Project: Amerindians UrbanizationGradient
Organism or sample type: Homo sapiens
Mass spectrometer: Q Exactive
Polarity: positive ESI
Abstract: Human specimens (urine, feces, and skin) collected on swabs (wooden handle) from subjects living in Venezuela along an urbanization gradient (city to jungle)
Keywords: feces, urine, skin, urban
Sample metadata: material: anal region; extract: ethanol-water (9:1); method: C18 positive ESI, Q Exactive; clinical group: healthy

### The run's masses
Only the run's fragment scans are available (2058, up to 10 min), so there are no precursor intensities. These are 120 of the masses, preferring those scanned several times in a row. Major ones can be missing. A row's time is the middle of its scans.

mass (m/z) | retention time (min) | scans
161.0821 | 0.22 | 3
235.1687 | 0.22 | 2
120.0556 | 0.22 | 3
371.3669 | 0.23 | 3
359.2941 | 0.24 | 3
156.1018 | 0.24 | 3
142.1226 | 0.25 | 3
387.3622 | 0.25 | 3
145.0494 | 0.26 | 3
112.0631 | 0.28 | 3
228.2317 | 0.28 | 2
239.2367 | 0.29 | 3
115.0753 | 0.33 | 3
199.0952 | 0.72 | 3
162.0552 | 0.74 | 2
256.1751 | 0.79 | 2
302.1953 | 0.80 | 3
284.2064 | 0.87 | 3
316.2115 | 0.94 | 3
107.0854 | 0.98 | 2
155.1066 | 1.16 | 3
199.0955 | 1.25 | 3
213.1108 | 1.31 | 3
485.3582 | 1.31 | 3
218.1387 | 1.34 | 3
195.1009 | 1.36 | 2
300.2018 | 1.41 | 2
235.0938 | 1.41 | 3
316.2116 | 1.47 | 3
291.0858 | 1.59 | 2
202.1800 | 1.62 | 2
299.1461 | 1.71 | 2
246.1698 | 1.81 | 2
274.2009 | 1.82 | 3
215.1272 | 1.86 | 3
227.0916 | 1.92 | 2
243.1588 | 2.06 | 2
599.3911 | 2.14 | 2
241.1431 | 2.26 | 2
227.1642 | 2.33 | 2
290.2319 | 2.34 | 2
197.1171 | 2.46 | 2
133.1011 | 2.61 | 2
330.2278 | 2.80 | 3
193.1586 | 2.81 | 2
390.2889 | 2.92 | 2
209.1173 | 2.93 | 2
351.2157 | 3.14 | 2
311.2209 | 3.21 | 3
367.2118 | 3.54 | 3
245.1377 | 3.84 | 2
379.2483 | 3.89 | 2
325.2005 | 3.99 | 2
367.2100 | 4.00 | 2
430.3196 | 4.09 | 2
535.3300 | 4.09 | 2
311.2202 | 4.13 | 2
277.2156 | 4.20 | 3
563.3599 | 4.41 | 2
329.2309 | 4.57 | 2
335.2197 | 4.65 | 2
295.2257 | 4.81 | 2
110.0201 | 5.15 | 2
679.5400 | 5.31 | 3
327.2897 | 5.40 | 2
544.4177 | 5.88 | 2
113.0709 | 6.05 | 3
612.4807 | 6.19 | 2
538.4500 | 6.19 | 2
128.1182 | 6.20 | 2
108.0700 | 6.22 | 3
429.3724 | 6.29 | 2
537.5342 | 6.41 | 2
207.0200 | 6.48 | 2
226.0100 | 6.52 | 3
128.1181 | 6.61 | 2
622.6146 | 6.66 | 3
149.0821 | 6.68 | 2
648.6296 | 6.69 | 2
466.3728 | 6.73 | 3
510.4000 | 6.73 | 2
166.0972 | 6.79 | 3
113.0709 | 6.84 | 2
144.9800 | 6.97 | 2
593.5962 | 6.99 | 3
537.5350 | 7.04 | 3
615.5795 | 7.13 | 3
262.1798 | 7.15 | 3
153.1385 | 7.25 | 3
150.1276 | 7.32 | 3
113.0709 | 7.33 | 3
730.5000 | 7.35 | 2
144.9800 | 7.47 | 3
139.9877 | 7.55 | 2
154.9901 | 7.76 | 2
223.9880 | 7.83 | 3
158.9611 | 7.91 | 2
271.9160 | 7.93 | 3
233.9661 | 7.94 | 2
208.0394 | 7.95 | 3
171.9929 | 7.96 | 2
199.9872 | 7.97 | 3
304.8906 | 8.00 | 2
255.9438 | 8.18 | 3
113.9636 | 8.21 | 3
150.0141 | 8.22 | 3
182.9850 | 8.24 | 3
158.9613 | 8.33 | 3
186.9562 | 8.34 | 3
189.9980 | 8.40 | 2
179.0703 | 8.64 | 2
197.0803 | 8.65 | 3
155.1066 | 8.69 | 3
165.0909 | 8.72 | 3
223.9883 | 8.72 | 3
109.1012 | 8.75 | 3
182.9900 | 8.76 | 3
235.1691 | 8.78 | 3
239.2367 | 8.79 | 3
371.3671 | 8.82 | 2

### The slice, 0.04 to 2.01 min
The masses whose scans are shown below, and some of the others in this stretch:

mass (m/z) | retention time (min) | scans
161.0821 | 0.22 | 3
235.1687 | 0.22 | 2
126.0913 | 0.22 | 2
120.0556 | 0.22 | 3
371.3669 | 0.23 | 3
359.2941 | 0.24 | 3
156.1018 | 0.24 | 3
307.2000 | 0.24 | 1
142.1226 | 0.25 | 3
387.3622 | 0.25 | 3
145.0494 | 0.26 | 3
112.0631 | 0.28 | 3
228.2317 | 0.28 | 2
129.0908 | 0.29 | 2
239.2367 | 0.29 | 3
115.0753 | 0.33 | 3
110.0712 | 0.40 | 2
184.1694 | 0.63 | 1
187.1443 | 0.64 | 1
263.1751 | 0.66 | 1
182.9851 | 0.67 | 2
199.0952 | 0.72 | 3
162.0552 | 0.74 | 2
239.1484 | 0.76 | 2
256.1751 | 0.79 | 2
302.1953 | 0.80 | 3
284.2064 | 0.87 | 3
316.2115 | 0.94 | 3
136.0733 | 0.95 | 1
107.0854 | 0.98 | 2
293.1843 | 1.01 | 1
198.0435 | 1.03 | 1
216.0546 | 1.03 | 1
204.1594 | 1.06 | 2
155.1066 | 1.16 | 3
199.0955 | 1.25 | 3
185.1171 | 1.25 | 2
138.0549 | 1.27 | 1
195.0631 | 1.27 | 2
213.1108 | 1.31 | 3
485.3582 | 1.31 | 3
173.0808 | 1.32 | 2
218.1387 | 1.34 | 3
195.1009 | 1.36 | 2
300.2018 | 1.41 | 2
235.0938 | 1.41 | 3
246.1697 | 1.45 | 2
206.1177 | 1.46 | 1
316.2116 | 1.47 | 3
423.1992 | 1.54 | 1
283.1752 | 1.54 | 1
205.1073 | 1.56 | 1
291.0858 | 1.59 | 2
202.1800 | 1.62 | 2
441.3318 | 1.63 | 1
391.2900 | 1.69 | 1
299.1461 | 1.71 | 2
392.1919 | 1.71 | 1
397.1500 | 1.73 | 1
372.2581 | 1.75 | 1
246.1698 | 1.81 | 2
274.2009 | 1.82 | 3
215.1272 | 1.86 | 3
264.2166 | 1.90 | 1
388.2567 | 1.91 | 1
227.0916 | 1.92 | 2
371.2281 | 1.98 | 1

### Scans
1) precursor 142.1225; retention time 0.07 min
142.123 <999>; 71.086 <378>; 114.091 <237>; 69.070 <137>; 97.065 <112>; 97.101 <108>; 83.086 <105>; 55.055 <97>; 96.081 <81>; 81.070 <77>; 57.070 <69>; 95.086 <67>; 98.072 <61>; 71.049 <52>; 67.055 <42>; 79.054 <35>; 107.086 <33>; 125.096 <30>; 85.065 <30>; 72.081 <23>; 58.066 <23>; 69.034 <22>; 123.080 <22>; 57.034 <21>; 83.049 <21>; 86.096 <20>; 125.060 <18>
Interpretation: Composition C8H16NO+; not identified further.

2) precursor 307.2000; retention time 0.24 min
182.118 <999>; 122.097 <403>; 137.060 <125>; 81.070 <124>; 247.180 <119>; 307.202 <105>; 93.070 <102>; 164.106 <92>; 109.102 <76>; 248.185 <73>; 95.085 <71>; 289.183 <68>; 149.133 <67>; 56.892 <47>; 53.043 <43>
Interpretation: Neutral losses: C2H4O2 to 247.180. Low-mass fragments fit 122.097 C8H12N+, 109.102 C8H13+, 95.085 C7H11+, 93.070 C7H9+, 81.070 C6H9+. Candidate ion formulas, none certain: C17H27N2O3+ 0.39.

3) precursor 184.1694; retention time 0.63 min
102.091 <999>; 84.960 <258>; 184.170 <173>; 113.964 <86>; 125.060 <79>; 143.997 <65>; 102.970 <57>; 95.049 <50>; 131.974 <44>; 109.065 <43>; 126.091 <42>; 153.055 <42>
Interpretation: Likely formula C11H21NO ([M+H]+, ion C11H22NO+).

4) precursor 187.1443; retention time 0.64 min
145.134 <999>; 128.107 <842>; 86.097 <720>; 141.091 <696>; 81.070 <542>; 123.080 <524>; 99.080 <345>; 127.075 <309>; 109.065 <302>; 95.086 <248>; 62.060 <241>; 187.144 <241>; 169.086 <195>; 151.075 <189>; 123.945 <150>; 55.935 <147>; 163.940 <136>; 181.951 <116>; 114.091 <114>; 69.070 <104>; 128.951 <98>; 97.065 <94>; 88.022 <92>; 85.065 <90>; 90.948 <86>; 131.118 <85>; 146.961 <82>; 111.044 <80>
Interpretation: Neutral losses: C2H2O to 145.134. Peaks explained: 145.134 C7H17N2O+, 128.107 C7H14NO+. Likely N-(5-acetamidopentyl)acetamide, CC(=O)NCCCCCNC(C)=O (C9H18N2O2, [M+H]+). Class: Carboxylic acids and derivatives.
Possible structures for C9H18N2O2 [M+H]+ (probability):
- N-(5-acetamidopentyl)acetamide, CC(=O)NCCCCCNC(C)=O: 0.74
- none of these: 0.26

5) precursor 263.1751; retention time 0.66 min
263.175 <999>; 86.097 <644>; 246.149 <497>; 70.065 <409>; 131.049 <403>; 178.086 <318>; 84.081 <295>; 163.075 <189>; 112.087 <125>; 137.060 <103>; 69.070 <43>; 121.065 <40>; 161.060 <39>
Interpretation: Fragments: 246.149 C15H20NO2+, 86.097 C5H12N+. Composition C15H23N2O2+; not identified further.

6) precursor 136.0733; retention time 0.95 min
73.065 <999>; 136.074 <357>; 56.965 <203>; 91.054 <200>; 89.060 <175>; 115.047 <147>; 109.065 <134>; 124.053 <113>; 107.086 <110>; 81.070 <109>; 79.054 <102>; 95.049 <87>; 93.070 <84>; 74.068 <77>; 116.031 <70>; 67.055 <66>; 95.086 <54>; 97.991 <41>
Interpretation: Composition C6H11NNaO+; not identified further. Another ion of the same compound would help confirm this.

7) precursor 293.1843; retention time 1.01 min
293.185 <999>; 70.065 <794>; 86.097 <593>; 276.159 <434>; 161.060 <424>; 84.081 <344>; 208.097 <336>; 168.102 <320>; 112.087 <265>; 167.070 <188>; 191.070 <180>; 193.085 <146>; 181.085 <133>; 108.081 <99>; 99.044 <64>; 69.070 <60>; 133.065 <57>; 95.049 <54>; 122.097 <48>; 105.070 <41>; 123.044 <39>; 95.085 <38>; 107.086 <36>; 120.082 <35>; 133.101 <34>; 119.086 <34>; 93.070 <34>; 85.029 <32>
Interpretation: Composition C16H25N2O3+; not identified further.

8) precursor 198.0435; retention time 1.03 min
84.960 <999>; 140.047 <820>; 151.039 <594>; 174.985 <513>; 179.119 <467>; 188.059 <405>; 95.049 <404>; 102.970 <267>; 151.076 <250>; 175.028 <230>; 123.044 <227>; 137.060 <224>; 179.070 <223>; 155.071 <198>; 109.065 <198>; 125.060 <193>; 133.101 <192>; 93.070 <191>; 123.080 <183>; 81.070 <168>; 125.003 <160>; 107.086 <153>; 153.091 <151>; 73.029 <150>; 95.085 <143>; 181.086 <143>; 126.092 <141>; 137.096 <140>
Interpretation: Low-mass fragments fit 95.049 C6H7O+, 93.070 C7H9+, 81.070 C6H9+, 73.029 C3H5O2+.

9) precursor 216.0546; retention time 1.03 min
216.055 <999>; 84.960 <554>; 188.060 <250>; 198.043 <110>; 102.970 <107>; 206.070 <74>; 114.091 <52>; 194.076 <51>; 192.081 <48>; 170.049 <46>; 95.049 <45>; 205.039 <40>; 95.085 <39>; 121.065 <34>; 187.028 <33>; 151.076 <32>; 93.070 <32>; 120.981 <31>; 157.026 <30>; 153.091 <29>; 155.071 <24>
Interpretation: Neutral losses: H2O to 198.043, CO to 188.060.

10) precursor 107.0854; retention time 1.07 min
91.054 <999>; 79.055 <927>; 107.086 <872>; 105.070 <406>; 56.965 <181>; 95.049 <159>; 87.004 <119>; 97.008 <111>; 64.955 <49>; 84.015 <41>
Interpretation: Neutral losses: C2H4 to 79.055. Composition C8H11+; not identified further. A better scan would help confirm this.
Possible structures for C8H12O [M+H-H2O]+ (probability):
- 5,6-dimethylcyclohexa-2,4-dien-1-ol, CC1=CC=CC(O)C1C: 0.05
- 2,5-dimethylcyclohexa-2,4-dien-1-ol, CC1=CC=C(C)C(O)C1: 0.03
- 1,5-dimethylcyclohexa-2,4-dien-1-ol, CC1=CC=CC(C)(O)C1: 0.03
- none of these: 0.89

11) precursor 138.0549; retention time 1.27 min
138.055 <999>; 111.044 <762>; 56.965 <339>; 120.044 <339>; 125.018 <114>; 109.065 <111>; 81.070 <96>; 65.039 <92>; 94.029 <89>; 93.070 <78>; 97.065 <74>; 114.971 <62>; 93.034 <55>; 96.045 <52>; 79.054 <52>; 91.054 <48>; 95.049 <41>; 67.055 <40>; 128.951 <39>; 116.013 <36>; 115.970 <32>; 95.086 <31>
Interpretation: Assigned ions: 120.044 C7H6NO+, 111.044 C6H7O2+, 96.045 C5H6NO+, 94.029 C5H4NO+, 93.034 C6H5O+, 65.039 C5H5+. Composition C7H8NO2+; not identified further.

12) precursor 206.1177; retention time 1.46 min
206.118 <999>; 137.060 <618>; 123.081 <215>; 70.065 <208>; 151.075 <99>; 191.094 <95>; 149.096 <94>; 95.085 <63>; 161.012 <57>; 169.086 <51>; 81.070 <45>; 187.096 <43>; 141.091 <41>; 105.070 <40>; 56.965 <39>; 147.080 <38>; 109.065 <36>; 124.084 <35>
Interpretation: Assigned ions: 151.075 C9H11O2+, 137.060 C8H9O2+, 70.065 C4H8N+. Ion formula probably C12H16NO2+.

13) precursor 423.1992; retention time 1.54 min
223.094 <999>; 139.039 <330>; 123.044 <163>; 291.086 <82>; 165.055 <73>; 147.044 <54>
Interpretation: Fragments: 223.094 C10H16NaO4+, 165.055 C9H9O3+, 139.039 C7H7O3+, 123.044 C7H7O2+. Composition C20H32NaO8+; not identified further.

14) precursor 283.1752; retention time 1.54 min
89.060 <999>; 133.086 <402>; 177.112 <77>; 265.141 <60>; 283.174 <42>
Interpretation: Hexaethylene glycol, C12H26O7, [M+H]+, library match (level 2). SMILES OCCOCCOCCOCCOCCOCCO. Class: Organic oxygen compounds > Organooxygen compounds.

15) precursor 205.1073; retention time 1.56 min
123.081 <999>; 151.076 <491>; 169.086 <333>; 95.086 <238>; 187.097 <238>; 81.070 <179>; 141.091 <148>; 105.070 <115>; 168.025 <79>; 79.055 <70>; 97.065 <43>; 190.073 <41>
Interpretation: Assigned ions: 169.086 C9H13O3+, 151.076 C9H11O2+. Likely formula C9H16O5 ([M+H]+, ion C9H17O5+).

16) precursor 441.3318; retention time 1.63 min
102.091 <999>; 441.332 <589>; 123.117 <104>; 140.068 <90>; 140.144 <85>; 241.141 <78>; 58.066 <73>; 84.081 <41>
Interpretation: Peaks explained: 140.144 C9H18N+, 123.117 C9H15+, 102.091 C5H12NO+, 58.066 C3H8N+. Likely formula C24H44N2O5 ([M+H]+, ion C24H45N2O5+). Class: Piperidines.
Possible structures for C24H44N2O5 [M+H]+ (probability):
- CC1(C)CC(OC(=O)CCC(=O)OC2CC(C)(C)N(CCO)C(C)(C)C2)CC(C)(C)N1 (in silico): 0.16
- none of these: 0.84

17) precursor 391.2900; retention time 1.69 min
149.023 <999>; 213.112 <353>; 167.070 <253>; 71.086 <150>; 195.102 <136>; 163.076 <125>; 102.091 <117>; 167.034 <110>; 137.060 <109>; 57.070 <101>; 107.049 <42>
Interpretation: Low-mass fragments fit 71.086 C5H11+, 57.070 C4H9+.

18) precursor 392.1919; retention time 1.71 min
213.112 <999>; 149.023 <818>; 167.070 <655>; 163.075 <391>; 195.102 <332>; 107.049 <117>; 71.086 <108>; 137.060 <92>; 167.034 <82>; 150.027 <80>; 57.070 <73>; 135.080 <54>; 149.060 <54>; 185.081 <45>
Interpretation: Tentatively Dihydrosyringin, COc1cc(CCCO)cc(OC)c1OC1OC(CO)C(O)C(O)C1O or a related isomer (C17H26O9, [M+NH4]+). Class: Organooxygen compounds.

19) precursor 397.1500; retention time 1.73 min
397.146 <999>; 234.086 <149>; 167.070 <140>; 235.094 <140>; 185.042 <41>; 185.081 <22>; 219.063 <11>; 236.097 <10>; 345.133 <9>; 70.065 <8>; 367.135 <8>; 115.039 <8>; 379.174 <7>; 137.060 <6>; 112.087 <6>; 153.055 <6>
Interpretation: Comes out with scan 18, and together they fit one molecule, C17H26O9, as [M+NH4]+ there and [M+Na]+ here. That would make the ion C17H26NaO9+.
Possible structures for C17H26O9 [M+Na]+ (probability):
- Dihydrosyringin, COc1cc(CCCO)cc(OC)c1OC1OC(CO)C(O)C(O)C1O: 0.23
- none of these: 0.77

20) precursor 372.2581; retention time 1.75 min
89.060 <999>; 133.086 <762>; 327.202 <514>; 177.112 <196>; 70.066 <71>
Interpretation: Neutral losses: C2H7N to 327.202. Fragments: 327.202 C14H31O8+, 89.060 C4H9O2+. Likely formula C16H34O8 ([M+NH4]+, ion C16H38NO8+). Class: Organooxygen compounds.

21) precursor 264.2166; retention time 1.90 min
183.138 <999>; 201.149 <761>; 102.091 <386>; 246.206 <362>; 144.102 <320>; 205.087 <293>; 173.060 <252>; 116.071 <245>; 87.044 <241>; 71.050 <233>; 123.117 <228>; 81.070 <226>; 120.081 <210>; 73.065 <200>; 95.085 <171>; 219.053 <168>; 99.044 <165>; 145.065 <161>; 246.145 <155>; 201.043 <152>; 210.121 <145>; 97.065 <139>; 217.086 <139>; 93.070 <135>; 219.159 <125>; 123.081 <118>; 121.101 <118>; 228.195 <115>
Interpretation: Peaks explained: 246.206 C13H28NO3+, 201.149 C11H21O3+, 183.138 C11H19O2+, 123.117 C9H15+, 87.044 C4H7O2+, 71.050 C4H7O+. Ion formula probably C13H30NO4+.

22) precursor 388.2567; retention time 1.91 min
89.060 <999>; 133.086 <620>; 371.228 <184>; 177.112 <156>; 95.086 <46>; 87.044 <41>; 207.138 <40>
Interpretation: Best structure, with high confidence: Octaethylene glycol, OCCOCCOCCOCCOCCOCCOCCOCCO (C16H34O9, [M+NH4]+). Class: Organooxygen compounds.
Possible structures for C16H34O9 [M+NH4]+ (probability):
- Octaethylene glycol, OCCOCCOCCOCCOCCOCCOCCOCCO: 0.91
- none of these: 0.09

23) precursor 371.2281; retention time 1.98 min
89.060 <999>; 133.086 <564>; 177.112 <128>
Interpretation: Appears at about the same time as scan 22, and together they fit one molecule, C16H34O9, as [M+NH4]+ there and [M+H]+ here. Best structure, with high confidence: Octaethylene glycol, OCCOCCOCCOCCOCCOCCOCCOCCO (C16H34O9, [M+H]+). Class: Organooxygen compounds.
Possible structures for C16H34O9 [M+H]+ (probability):
- Octaethylene glycol, OCCOCCOCCOCCOCCOCCOCCOCCO: 0.92
- none of these: 0.08

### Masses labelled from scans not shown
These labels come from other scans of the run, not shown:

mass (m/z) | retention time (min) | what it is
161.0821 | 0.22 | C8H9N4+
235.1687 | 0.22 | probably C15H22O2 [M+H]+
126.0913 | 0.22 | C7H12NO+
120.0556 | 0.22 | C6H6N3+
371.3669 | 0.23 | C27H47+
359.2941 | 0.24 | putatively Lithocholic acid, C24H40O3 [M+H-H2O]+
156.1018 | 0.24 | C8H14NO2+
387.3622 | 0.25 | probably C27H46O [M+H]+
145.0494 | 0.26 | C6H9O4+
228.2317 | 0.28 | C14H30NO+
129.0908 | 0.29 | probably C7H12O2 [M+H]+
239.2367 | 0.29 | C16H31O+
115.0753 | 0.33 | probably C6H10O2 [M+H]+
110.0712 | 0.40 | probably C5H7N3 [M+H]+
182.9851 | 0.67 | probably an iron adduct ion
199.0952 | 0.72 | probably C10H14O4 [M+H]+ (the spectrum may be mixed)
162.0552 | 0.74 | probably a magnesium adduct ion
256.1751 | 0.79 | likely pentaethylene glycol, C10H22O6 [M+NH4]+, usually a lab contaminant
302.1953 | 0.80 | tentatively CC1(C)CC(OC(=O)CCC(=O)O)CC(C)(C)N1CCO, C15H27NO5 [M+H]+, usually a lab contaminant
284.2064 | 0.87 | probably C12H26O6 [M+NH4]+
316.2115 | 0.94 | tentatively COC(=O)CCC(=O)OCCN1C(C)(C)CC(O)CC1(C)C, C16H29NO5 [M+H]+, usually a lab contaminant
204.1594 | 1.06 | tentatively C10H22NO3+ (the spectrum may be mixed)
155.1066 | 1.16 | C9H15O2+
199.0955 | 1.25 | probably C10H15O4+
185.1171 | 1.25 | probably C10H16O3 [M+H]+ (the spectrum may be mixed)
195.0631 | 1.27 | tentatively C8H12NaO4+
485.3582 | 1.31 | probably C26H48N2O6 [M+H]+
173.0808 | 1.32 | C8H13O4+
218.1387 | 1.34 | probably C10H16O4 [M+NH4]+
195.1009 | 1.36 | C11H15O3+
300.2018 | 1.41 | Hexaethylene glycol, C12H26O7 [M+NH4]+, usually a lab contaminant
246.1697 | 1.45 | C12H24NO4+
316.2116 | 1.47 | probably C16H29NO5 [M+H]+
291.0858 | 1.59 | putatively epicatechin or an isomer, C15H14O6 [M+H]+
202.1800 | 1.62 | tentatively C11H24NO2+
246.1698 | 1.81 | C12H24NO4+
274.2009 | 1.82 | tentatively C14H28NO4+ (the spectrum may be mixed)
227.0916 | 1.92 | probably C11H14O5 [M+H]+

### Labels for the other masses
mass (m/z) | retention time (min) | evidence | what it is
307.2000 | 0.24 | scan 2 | unlabelled
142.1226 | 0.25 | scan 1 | C8H16NO+
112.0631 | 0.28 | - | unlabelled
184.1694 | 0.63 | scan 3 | probably C11H21NO [M+H]+
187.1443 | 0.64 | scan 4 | likely N-(5-acetamidopentyl)acetamide, C9H18N2O2 [M+H]+
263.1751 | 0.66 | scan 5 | C15H23N2O2+
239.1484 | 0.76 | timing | probably [M+H]+ of the molecule that gives 256.1751 (likely pentaethylene glycol), usually a lab contaminant
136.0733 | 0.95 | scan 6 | probably C6H11NNaO+
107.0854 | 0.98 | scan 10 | probably C8H11+
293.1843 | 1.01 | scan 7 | C16H25N2O3+
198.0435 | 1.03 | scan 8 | unlabelled
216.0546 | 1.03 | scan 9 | unlabelled
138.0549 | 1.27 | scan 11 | C7H8NO2+
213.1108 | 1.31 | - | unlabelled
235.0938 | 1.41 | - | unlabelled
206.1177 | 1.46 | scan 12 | tentatively C12H16NO2+
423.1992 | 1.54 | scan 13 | C20H32NaO8+
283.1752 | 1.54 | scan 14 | putatively Hexaethylene glycol, C12H26O7 [M+H]+, usually a lab contaminant
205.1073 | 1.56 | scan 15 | probably C9H16O5 [M+H]+
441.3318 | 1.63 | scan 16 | probably C24H44N2O5 [M+H]+
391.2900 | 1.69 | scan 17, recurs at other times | unlabelled (perhaps background, or a peak's tail)
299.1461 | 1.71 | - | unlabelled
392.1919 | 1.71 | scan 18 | tentatively Dihydrosyringin or an isomer, C17H26O9 [M+NH4]+
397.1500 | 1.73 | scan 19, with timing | probably [M+Na]+ of the molecule that gives 392.1919 (tentatively Dihydrosyringin or an isomer)
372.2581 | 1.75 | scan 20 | probably C16H34O8 [M+NH4]+
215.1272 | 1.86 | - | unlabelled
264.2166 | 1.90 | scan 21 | tentatively C13H30NO4+
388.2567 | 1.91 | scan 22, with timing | probably [M+NH4]+ of the molecule that gives 371.2281 (Octaethylene glycol), usually a lab contaminant
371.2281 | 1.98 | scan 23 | Octaethylene glycol, C16H34O9 [M+H]+, usually a lab contaminant

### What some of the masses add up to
- At 0.79 min, 2 masses probably come from one molecule, likely pentaethylene glycol (C10H22O6), usually a lab contaminant: 256.1751 [M+NH4]+ and 239.1484 [M+H]+.
- At 1.71 min, 2 masses probably come from one molecule, tentatively Dihydrosyringin or an isomer (C17H26O9): 392.1919 [M+NH4]+ and 397.1500 [M+Na]+.
- At 1.98 min, 2 masses probably come from one molecule, Octaethylene glycol (C16H34O9), usually a lab contaminant: 371.2281 [M+H]+ and 388.2567 [M+NH4]+.